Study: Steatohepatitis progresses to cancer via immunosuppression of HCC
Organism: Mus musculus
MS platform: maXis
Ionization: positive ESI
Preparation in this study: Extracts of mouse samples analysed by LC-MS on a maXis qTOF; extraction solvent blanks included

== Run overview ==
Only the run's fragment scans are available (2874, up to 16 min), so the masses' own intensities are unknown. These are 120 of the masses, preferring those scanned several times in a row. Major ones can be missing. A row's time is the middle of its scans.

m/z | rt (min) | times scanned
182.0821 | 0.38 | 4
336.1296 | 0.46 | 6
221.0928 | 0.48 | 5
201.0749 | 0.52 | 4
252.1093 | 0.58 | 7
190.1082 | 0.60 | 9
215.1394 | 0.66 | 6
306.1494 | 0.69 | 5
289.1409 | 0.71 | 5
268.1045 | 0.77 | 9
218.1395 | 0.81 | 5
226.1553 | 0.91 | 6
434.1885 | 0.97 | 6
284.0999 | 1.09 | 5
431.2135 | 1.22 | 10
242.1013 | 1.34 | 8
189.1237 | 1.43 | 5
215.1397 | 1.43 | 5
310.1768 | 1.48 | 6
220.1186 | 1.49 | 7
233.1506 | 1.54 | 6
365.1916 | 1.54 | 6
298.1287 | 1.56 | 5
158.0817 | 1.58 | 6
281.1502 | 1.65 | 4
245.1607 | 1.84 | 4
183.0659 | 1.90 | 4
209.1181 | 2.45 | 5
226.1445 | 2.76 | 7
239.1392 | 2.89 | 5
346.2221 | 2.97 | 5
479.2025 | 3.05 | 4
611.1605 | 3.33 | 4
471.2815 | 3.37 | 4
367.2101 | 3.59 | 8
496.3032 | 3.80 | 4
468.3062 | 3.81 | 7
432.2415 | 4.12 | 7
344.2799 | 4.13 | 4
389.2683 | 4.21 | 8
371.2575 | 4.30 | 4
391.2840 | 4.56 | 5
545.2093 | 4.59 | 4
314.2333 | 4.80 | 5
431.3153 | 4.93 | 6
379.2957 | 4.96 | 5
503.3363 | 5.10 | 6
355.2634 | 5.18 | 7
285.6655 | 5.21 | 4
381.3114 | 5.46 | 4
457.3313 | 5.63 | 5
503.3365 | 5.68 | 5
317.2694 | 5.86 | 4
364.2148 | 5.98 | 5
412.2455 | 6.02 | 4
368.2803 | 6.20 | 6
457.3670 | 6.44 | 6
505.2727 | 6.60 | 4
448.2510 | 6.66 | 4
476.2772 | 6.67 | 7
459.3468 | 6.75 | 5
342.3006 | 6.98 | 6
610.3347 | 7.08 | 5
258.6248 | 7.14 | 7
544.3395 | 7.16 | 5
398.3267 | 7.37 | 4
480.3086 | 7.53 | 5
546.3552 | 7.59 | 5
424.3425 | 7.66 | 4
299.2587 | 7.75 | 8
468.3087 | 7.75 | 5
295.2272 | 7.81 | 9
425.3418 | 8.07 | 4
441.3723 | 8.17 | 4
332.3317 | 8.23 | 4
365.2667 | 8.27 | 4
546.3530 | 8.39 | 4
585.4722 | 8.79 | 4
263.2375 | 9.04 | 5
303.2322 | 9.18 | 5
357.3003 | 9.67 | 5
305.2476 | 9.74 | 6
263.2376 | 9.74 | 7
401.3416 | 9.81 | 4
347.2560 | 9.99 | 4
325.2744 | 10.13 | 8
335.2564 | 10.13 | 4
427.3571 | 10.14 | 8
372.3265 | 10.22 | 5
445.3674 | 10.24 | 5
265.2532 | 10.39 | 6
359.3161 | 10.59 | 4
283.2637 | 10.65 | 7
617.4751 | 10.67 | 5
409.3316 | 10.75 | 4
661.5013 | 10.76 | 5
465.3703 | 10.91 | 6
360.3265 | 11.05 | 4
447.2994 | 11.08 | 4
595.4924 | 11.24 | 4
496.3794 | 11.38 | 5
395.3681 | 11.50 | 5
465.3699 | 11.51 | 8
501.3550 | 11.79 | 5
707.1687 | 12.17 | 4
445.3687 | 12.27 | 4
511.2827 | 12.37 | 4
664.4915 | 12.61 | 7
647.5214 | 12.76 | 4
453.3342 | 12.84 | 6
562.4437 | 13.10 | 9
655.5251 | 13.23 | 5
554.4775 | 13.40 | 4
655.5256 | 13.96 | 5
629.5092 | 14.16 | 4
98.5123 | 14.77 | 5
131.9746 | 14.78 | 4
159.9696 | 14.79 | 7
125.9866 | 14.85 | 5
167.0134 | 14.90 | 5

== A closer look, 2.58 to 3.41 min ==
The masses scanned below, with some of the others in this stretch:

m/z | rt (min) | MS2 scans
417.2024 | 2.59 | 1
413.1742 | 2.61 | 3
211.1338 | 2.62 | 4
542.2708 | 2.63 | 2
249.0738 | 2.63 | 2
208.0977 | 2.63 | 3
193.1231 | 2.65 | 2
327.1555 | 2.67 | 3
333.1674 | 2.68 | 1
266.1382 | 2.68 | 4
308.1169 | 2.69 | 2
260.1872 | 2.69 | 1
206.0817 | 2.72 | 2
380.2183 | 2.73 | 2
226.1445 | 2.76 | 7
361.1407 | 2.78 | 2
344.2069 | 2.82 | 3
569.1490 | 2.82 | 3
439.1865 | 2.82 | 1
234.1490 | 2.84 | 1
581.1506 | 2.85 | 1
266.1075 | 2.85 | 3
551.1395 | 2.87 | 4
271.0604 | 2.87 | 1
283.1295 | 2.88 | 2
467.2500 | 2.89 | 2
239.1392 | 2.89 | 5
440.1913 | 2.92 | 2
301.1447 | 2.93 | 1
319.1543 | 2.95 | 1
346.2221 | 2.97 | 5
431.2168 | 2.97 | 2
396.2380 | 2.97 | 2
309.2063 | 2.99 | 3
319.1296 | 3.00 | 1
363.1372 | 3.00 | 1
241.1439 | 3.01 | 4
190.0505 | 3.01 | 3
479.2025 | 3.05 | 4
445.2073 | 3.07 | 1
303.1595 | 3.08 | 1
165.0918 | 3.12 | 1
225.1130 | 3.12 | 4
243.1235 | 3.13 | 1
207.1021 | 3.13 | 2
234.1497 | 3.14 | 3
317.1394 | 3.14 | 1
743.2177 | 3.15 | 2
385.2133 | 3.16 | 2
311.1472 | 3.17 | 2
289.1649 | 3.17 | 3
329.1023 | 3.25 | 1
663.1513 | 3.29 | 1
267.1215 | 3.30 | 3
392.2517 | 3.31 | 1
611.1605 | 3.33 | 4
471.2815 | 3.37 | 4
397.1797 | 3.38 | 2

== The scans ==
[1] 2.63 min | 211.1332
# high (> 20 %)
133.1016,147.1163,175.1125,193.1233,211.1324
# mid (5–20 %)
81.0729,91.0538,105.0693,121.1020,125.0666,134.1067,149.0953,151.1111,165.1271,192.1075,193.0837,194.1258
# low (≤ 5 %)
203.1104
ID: Tentative: Jasmonic acid (C12H18O3, [M+H]+), CCC=CCC1C(=O)CCC1CC(=O)O, or a close isomer. (Fatty Acyls).
Assigned peaks:
- 91.0538 = C7H7+
- 105.0693 = C8H9+
- 133.1016 = C10H13+ (C2H6O3 lost)
- 147.1163 = C11H15+ (CH2O2 + H2O lost)
- 151.1111 = C10H15O+ (C2H4O2 lost)
- 165.1271 = C11H17O+ (CH2O2 lost)
- 175.1125 = C12H15O+ (2 H2O lost)
- 193.1233 = C12H17O2+ (H2O lost)
- 211.1324 = C12H19O3+ precursor

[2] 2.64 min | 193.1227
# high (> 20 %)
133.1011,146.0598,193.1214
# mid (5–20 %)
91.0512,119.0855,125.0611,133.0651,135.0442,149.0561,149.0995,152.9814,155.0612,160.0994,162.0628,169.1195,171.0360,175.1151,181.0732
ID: Comes out with scan 1, and the two masses fit one molecule, C12H18O3, as [M+H]+ there and [M+H-H2O]+ here. That would make the ion C12H17O2+.
Chance of each structure for C12H16O2 [M+H]+:
- Dimethylbenzylcarbinyl acetate, CC(=O)OC(C)(C)Cc1ccccc1 (25%)
- CC(=O)OC1CC2CC1C1CC=CC21 (7%)
- 8-tricyclo[5.2.1.02,6]dec-4-enyl acetate, CC(=O)OC1CC2CC1C1C=CCC21 (4%)
- something else (64%)
Assigned peaks:
- 119.0855 = C9H11+ (C3H6O2 lost)
- 133.0651 = C9H9O+ (C3H8O lost)
- 133.1011 = C10H13+ (C2H4O2 lost)
- 135.0442 = C8H7O2+ (C4H10 lost)
- 193.1214 = C12H17O2+ precursor

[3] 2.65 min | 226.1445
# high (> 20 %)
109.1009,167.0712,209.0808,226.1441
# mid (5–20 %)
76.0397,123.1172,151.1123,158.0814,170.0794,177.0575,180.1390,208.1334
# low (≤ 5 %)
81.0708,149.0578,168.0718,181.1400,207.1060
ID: Ion formula C12H20NO3+; adduct and structure open. (p = 1.00). Likely class: Carboxylic acids and derivatives.
Assigned peaks:
- 76.0397 = C2H6NO2+
- 81.0708 = C6H9+
- 109.1009 = C8H13+
- 123.1172 = C9H15+
- 151.1123 = C10H15O+ (C2H5NO2 lost)
- 158.0814 = C7H12NO3+ (C5H8 lost)
- 167.0712 = C9H11O3+ (C3H9N lost)
- 180.1390 = C11H18NO+ (CH2O2 lost)
- 208.1334 = C12H18NO2+ (H2O lost)
- 226.1441 = C12H20NO3+ precursor

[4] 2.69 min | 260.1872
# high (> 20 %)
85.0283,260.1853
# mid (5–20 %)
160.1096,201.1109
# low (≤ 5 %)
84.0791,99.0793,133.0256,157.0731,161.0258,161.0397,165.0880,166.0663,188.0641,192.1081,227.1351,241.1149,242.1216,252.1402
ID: Best ion formula, uncertain: C13H26NO4+.

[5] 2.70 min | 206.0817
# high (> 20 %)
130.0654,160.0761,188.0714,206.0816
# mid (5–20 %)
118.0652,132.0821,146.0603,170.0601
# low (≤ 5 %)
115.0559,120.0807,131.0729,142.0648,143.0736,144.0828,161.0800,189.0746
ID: Level 2: Indolelactic acid | C11H11NO3 | [M+H]+ | O=C(O)C(O)Cc1c[nH]c2ccccc12 A positional isomer or stereoisomer could give the same spectrum. Belongs to Organoheterocyclic compounds / Indoles and derivatives.
Assigned peaks:
- 118.0652 = C8H8N+ (*c1c[nH]c2ccccc12)
- 130.0654 = C9H8N+ indolylmethyl (quinolinium)
- 132.0821 = C9H10N+ (*Cc1c[nH]c2ccccc12)
- 142.0648 = C10H8N+ (CH2O2 + H2O lost)
- 146.0603 = C9H8NO+ (C2H4O2 lost)
- 160.0761 = C10H10NO+ (CH2O2 lost)
- 170.0601 = C11H8NO+ (2 H2O lost)
- 188.0714 = C11H10NO2+ (H2O lost)
- 206.0816 = C11H12NO3+ precursor

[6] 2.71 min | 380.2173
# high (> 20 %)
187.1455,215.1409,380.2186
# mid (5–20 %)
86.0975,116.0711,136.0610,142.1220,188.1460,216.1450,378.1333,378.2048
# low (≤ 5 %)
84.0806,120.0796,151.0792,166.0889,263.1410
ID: Likely formula C19H29N3O5 ([M+H]+, ion C19H30N3O5+). (p = 0.94).
Assigned peaks:
- 84.0806 = C5H10N+
- 86.0975 = C5H12N+
- 116.0711 = C5H10NO2+
- 136.0610 = C4H10NO4+
- 142.1220 = C8H16NO+
- 187.1455 = C9H19N2O2+
- 215.1409 = C10H19N2O3+
- 263.1410 = C14H19N2O3+
- 380.2186 = C19H30N3O5+ precursor

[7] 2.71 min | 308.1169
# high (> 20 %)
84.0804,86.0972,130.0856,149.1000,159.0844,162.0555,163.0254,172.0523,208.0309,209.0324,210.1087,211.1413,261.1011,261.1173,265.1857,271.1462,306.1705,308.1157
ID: Small ions: 86.0972 C5H12N+, 84.0804 C5H10N+. Commonly read as 86.0972 (leucine or isoleucine immonium), 84.0804 (lysine or pipecolate immonium), though other structures fit.

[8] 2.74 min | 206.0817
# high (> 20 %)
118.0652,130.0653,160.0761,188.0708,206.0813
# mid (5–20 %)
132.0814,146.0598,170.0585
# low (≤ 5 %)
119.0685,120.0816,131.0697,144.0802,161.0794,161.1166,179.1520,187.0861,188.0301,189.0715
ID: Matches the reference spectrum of Indolelactic acid. Formula C11H11NO3, ion [M+H]+, structure O=C(O)C(O)Cc1c[nH]c2ccccc12. Class: Organoheterocyclic compounds / Indoles and derivatives.
Assigned peaks:
- 118.0652 = C8H8N+ (*c1c[nH]c2ccccc12)
- 130.0653 = C9H8N+ indolylmethyl (quinolinium)
- 132.0814 = C9H10N+ (*Cc1c[nH]c2ccccc12)
- 144.0802 = C10H10N+ (CH2O3 lost)
- 146.0598 = C9H8NO+ (C2H4O2 lost)
- 160.0761 = C10H10NO+ (CH2O2 lost)
- 188.0708 = C11H10NO2+ (H2O lost)
- 206.0813 = C11H12NO3+ precursor

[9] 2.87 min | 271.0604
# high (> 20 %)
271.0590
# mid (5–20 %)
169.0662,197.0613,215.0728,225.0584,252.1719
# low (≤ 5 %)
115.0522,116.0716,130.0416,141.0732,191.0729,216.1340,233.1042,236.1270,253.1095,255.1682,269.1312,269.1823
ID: Ion formula C15H11O5+; adduct and structure open.

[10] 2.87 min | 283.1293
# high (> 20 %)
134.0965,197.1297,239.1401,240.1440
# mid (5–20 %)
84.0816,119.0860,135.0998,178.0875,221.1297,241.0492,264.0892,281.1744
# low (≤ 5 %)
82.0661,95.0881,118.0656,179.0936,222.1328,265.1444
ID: Best ion formula, uncertain: C13H19N2O5+. (p = 0.83).
Assigned peaks:
- 82.0661 = C5H8N+
- 84.0816 = C5H10N+
- 118.0656 = C8H8N+
- 119.0860 = C9H11+
- 134.0965 = C9H12N+
- 178.0875 = C10H12NO2+
- 197.1297 = C10H17N2O2+ (C3H2O3 lost)
- 221.1297 = C12H17N2O2+ (CH2O3 lost)
- 239.1401 = C12H19N2O3+ (CO2 lost)

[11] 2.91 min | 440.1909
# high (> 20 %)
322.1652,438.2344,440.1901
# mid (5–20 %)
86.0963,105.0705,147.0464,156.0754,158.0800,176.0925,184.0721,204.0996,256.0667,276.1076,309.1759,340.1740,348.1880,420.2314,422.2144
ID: Small ions: 105.0705 C8H9+, 86.0963 C5H12N+.

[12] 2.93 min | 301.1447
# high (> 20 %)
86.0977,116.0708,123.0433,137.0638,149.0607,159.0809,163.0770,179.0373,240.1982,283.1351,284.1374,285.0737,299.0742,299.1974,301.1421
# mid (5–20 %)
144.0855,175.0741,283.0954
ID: Losses from the precursor: H2O to 283.1351. Small ions: 116.0708 C5H10NO2+.

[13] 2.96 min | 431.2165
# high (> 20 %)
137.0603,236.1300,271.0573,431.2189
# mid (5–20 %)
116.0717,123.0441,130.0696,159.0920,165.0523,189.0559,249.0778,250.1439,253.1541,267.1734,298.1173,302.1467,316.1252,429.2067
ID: Small ions: 159.0920 C10H11N2+, 116.0717 C5H10NO2+. Commonly read as 159.0920 (tryptophan immonium), though other structures fit.

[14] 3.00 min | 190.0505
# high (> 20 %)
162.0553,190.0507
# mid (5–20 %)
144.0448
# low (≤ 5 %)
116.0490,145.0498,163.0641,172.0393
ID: Ion formula C10H8NO3+; adduct and structure open. (p = 1.00). Likely class: Quinolines and derivatives.
Assigned peaks:
- 116.0490 = C8H6N+ (C2H2O3 lost)
- 144.0448 = C9H6NO+ (CH2O2 lost)
- 162.0553 = C9H8NO2+ (CO lost)
- 172.0393 = C10H6NO2+ (H2O lost)
- 190.0507 = C10H8NO3+ precursor

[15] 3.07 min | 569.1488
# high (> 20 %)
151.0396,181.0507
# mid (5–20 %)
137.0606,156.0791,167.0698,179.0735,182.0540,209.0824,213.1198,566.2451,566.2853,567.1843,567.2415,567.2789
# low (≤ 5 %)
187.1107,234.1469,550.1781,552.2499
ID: Likely formula C25H28O15 ([M+H]+, ion C25H29O15+). (p = 0.78).
Chance of each structure for C25H28O15 [M+H]+:
- Tarenninoside A, COc1cc(C(=O)OCC2OC(OC3OC=C(C(=O)O)C4CC=C(C(=O)O)C34)C(O)C(O)C2O)cc(OC)c1O (10%)
- something else (90%)
Assigned peaks:
- 137.0606 = C8H9O2+
- 151.0396 = C8H7O3+
- 167.0698 = C9H11O3+
- 181.0507 = C9H9O4+
- 209.0824 = C11H13O4+

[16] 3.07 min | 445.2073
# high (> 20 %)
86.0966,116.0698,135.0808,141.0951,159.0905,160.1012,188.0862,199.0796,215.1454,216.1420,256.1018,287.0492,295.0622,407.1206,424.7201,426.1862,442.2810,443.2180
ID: Small ions: 116.0698 C5H10NO2+, 86.0966 C5H12N+. Commonly read as 86.0966 (leucine or isoleucine immonium), though other structures fit.

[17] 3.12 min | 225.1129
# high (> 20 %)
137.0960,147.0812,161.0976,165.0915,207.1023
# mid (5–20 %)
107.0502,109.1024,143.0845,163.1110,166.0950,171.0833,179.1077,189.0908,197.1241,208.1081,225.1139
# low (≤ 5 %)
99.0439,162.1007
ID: Ion formula C12H17O4+; adduct and structure open. (p = 1.00).
Assigned peaks:
- 99.0439 = C5H7O2+
- 107.0502 = C7H7O+
- 109.1024 = C8H13+
- 137.0960 = C9H13O+ (C3H4O3 lost)
- 147.0812 = C10H11O+ (C2H6O3 lost)
- 163.1110 = C11H15O+ (CH2O3 lost)
- 165.0915 = C10H13O2+ (C2H4O2 lost)
- 179.1077 = C11H15O2+ (CH2O2 lost)
- 189.0908 = C12H13O2+ (2 H2O lost)
- 207.1023 = C12H15O3+ (H2O lost)
- 225.1139 = C12H17O4+ precursor

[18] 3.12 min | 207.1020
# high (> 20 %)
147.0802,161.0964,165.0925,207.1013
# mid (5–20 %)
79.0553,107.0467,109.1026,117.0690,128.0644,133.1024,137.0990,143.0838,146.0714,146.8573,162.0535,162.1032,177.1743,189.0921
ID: Likely formula C12H14O3 ([M+H]+, ion C12H15O3+). A better scan would help confirm this. (p = 0.76).
Assigned peaks:
- 79.0553 = C6H7+
- 133.1024 = C10H13+ (C2H2O3 lost)
- 147.0802 = C10H11O+ (C2H4O2 lost)
- 161.0964 = C11H13O+ (CH2O2 lost)
- 165.0925 = C10H13O2+ (C2H2O lost)
- 189.0921 = C12H13O2+ (H2O lost)
- 207.1013 = C12H15O3+ precursor

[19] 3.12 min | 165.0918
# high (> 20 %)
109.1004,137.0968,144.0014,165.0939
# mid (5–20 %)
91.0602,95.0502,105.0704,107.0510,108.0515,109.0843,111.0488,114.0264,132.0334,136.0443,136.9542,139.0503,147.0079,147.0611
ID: Ranked ion formulas (unconfirmed): C10H13O2+, score 0.32. Losses from the precursor: CO to 137.0968, C2H4O2 to 105.0704. Small ions: 137.0968 C9H13O+, 105.0704 C8H9+, 95.0502 C6H7O+.

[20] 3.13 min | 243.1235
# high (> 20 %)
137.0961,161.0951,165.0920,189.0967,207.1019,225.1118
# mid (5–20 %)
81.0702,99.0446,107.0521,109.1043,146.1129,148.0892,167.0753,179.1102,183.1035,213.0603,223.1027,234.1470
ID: Ion formula C12H19O5+; adduct and structure open. (p = 0.98).
Assigned peaks:
- 81.0702 = C6H9+
- 99.0446 = C5H7O2+
- 137.0961 = C9H13O+
- 148.0892 = C10H12O+•
- 165.0920 = C10H13O2+ (C2H6O3 lost)
- 207.1019 = C12H15O3+ (2 H2O lost)
- 225.1118 = C12H17O4+ (H2O lost)

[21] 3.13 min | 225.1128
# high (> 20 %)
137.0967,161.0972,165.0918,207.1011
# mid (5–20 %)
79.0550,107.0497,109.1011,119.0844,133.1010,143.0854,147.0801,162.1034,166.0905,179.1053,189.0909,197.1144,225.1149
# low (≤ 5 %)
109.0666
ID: Ion formula C12H17O4+; adduct and structure open. (p = 1.00).
Assigned peaks:
- 79.0550 = C6H7+
- 107.0497 = C7H7O+
- 109.1011 = C8H13+
- 133.1010 = C10H13+ (C2H4O4 lost)
- 137.0967 = C9H13O+ (C3H4O3 lost)
- 143.0854 = C11H11+
- 147.0801 = C10H11O+ (C2H6O3 lost)
- 161.0972 = C11H13O+ (CH2O2 + H2O lost)
- 165.0918 = C10H13O2+ (C2H4O2 lost)
- 189.0909 = C12H13O2+ (2 H2O lost)
- 207.1011 = C12H15O3+ (H2O lost)
- 225.1149 = C12H17O4+ precursor

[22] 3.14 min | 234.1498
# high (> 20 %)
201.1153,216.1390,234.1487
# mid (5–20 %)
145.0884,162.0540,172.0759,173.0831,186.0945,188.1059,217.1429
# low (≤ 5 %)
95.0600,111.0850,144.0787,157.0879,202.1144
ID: Ion formula C14H20NO2+; adduct and structure open. (p = 1.00).
Assigned peaks:
- 172.0759 = C11H10NO+
- 173.0831 = C11H11NO+•
- 201.1153 = C13H15NO+•
- 216.1390 = C14H18NO+ (H2O lost)
- 234.1487 = C14H20NO2+ precursor

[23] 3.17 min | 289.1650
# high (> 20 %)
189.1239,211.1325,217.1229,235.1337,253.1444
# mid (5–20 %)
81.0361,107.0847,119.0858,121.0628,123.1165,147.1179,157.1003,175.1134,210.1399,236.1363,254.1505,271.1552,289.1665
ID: Likely formula C14H24O6 ([M+H]+, ion C14H25O6+). (p = 0.80).
Assigned peaks:
- 107.0847 = C8H11+
- 119.0858 = C9H11+
- 123.1165 = C9H15+
- 147.1179 = C11H15+
- 211.1325 = C12H19O3+ (C2H6O3 lost)
- 217.1229 = C14H17O2+
- 235.1337 = C14H19O3+ (3 H2O lost)
- 253.1444 = C14H21O4+ (2 H2O lost)
- 271.1552 = C14H23O5+ (H2O lost)
- 289.1665 = C14H25O6+ precursor

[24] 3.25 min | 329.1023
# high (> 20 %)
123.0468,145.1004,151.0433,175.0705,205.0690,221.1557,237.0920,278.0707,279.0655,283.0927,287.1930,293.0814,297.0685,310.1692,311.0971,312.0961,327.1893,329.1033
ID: Likely formula C18H16O6 ([M+H]+, ion C18H17O6+). Much of the strong signal is not assigned to this ion.

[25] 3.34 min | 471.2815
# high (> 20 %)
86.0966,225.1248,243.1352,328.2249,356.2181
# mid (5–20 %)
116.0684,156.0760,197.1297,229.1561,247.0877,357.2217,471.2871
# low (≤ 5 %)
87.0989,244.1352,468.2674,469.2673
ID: Likely formula C22H38N4O7 ([M+H]+, ion C22H39N4O7+). (p = 0.94).
Assigned peaks:
- 86.0966 = C5H12N+
- 197.1297 = C10H17N2O2+
- 225.1248 = C11H17N2O3+
- 229.1561 = C11H21N2O3+
- 243.1352 = C11H19N2O4+
- 244.1352 = C15H18NO2+
- 247.0877 = C16H11N2O+
- 328.2249 = C16H30N3O4+
- 356.2181 = C17H30N3O5+
- 471.2871 = C22H39N4O7+ precursor

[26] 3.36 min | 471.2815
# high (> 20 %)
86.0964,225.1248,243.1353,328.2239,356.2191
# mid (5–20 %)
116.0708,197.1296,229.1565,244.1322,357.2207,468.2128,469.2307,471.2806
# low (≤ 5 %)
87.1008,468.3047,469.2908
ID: Likely formula C22H38N4O7 ([M+H]+, ion C22H39N4O7+). (p = 0.95).
Assigned peaks:
- 86.0964 = C5H12N+
- 116.0708 = C5H10NO2+
- 197.1296 = C10H17N2O2+
- 225.1248 = C11H17N2O3+
- 229.1565 = C11H21N2O3+
- 243.1353 = C11H19N2O4+
- 328.2239 = C16H30N3O4+
- 356.2191 = C17H30N3O5+
- 471.2806 = C22H39N4O7+ precursor

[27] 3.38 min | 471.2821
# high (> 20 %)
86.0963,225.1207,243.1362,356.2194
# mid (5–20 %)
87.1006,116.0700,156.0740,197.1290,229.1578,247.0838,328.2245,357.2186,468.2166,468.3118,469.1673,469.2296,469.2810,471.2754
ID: Likely formula C22H38N4O7 ([M+H]+, ion C22H39N4O7+). (p = 0.91).
Assigned peaks:
- 86.0963 = C5H12N+
- 116.0700 = C5H10NO2+
- 197.1290 = C10H17N2O2+
- 225.1207 = C6H17N4O5+
- 243.1362 = C14H17N3O+•
- 247.0838 = C11H11N4O3+
- 328.2245 = C16H30N3O4+
- 356.2194 = C17H30N3O5+
- 357.2186 = C21H29N2O3+

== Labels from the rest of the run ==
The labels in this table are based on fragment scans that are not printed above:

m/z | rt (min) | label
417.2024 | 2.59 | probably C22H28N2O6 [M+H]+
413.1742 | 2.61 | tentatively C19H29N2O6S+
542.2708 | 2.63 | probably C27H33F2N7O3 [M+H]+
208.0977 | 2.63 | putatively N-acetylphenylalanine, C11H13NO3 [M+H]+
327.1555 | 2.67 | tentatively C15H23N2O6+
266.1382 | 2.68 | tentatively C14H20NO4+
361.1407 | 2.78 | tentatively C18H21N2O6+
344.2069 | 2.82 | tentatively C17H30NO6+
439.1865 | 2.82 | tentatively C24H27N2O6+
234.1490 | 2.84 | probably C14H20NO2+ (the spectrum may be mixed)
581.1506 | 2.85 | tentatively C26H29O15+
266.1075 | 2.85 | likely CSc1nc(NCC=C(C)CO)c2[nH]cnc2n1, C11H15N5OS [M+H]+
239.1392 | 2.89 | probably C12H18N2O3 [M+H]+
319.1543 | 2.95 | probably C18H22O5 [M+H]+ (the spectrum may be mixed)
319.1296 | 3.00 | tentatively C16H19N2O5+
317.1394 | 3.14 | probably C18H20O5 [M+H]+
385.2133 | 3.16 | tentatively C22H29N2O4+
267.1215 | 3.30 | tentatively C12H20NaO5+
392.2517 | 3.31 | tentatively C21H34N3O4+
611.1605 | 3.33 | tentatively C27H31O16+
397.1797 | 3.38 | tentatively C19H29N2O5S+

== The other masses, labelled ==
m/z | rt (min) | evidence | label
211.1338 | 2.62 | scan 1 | tentatively Jasmonic acid or an isomer, C12H18O3 [M+H]+
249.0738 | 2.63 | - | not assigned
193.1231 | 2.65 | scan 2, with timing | probably [M+H-H2O]+ of the molecule that gives 211.1338 (tentatively Jasmonic acid or an isomer)
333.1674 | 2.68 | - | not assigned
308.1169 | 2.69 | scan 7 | not assigned
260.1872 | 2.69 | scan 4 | tentatively C13H26NO4+
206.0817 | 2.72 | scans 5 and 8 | putatively Indolelactic acid, C11H11NO3 [M+H]+
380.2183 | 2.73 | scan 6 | probably C19H29N3O5 [M+H]+
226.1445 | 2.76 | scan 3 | C12H20NO3+
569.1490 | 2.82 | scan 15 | probably C25H28O15 [M+H]+
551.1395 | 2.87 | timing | probably [M+H-H2O]+ of the molecule that gives 569.1490 (C25H28O15)
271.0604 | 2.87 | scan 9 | probably C15H11O5+
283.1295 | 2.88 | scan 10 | tentatively C13H19N2O5+
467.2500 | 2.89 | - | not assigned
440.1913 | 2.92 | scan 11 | not assigned
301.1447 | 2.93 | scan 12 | not assigned
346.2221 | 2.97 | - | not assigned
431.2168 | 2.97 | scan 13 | not assigned
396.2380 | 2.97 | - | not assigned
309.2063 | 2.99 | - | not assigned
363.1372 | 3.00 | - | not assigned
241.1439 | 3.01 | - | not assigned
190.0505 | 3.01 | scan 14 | C10H8NO3+
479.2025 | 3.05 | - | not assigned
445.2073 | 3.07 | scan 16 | not assigned
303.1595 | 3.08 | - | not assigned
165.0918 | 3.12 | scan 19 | not assigned
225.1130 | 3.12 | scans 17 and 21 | C12H17O4+
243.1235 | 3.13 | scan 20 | C12H19O5+
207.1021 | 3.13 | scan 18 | probably C12H14O3 [M+H]+
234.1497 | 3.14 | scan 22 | C14H20NO2+
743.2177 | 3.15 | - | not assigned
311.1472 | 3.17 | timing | probably [M+Na]+ of the molecule that gives 289.1649 (C14H24O6)
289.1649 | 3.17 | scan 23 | probably C14H24O6 [M+H]+
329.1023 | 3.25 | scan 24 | probably C18H16O6 [M+H]+ (the spectrum may be mixed)
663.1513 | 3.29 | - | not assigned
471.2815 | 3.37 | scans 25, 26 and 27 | probably C22H38N4O7 [M+H]+

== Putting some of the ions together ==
- At 2.62 min, 2 masses probably come from one molecule, tentatively Jasmonic acid or an isomer (C12H18O3): 211.1338 [M+H]+ and 193.1231 [M+H-H2O]+.
- At 2.82 min, 2 masses probably come from one molecule, C25H28O15: 569.1490 [M+H]+ and 551.1395 [M+H-H2O]+.
- At 3.17 min, 2 masses probably come from one molecule, C14H24O6: 289.1649 [M+H]+ and 311.1472 [M+Na]+.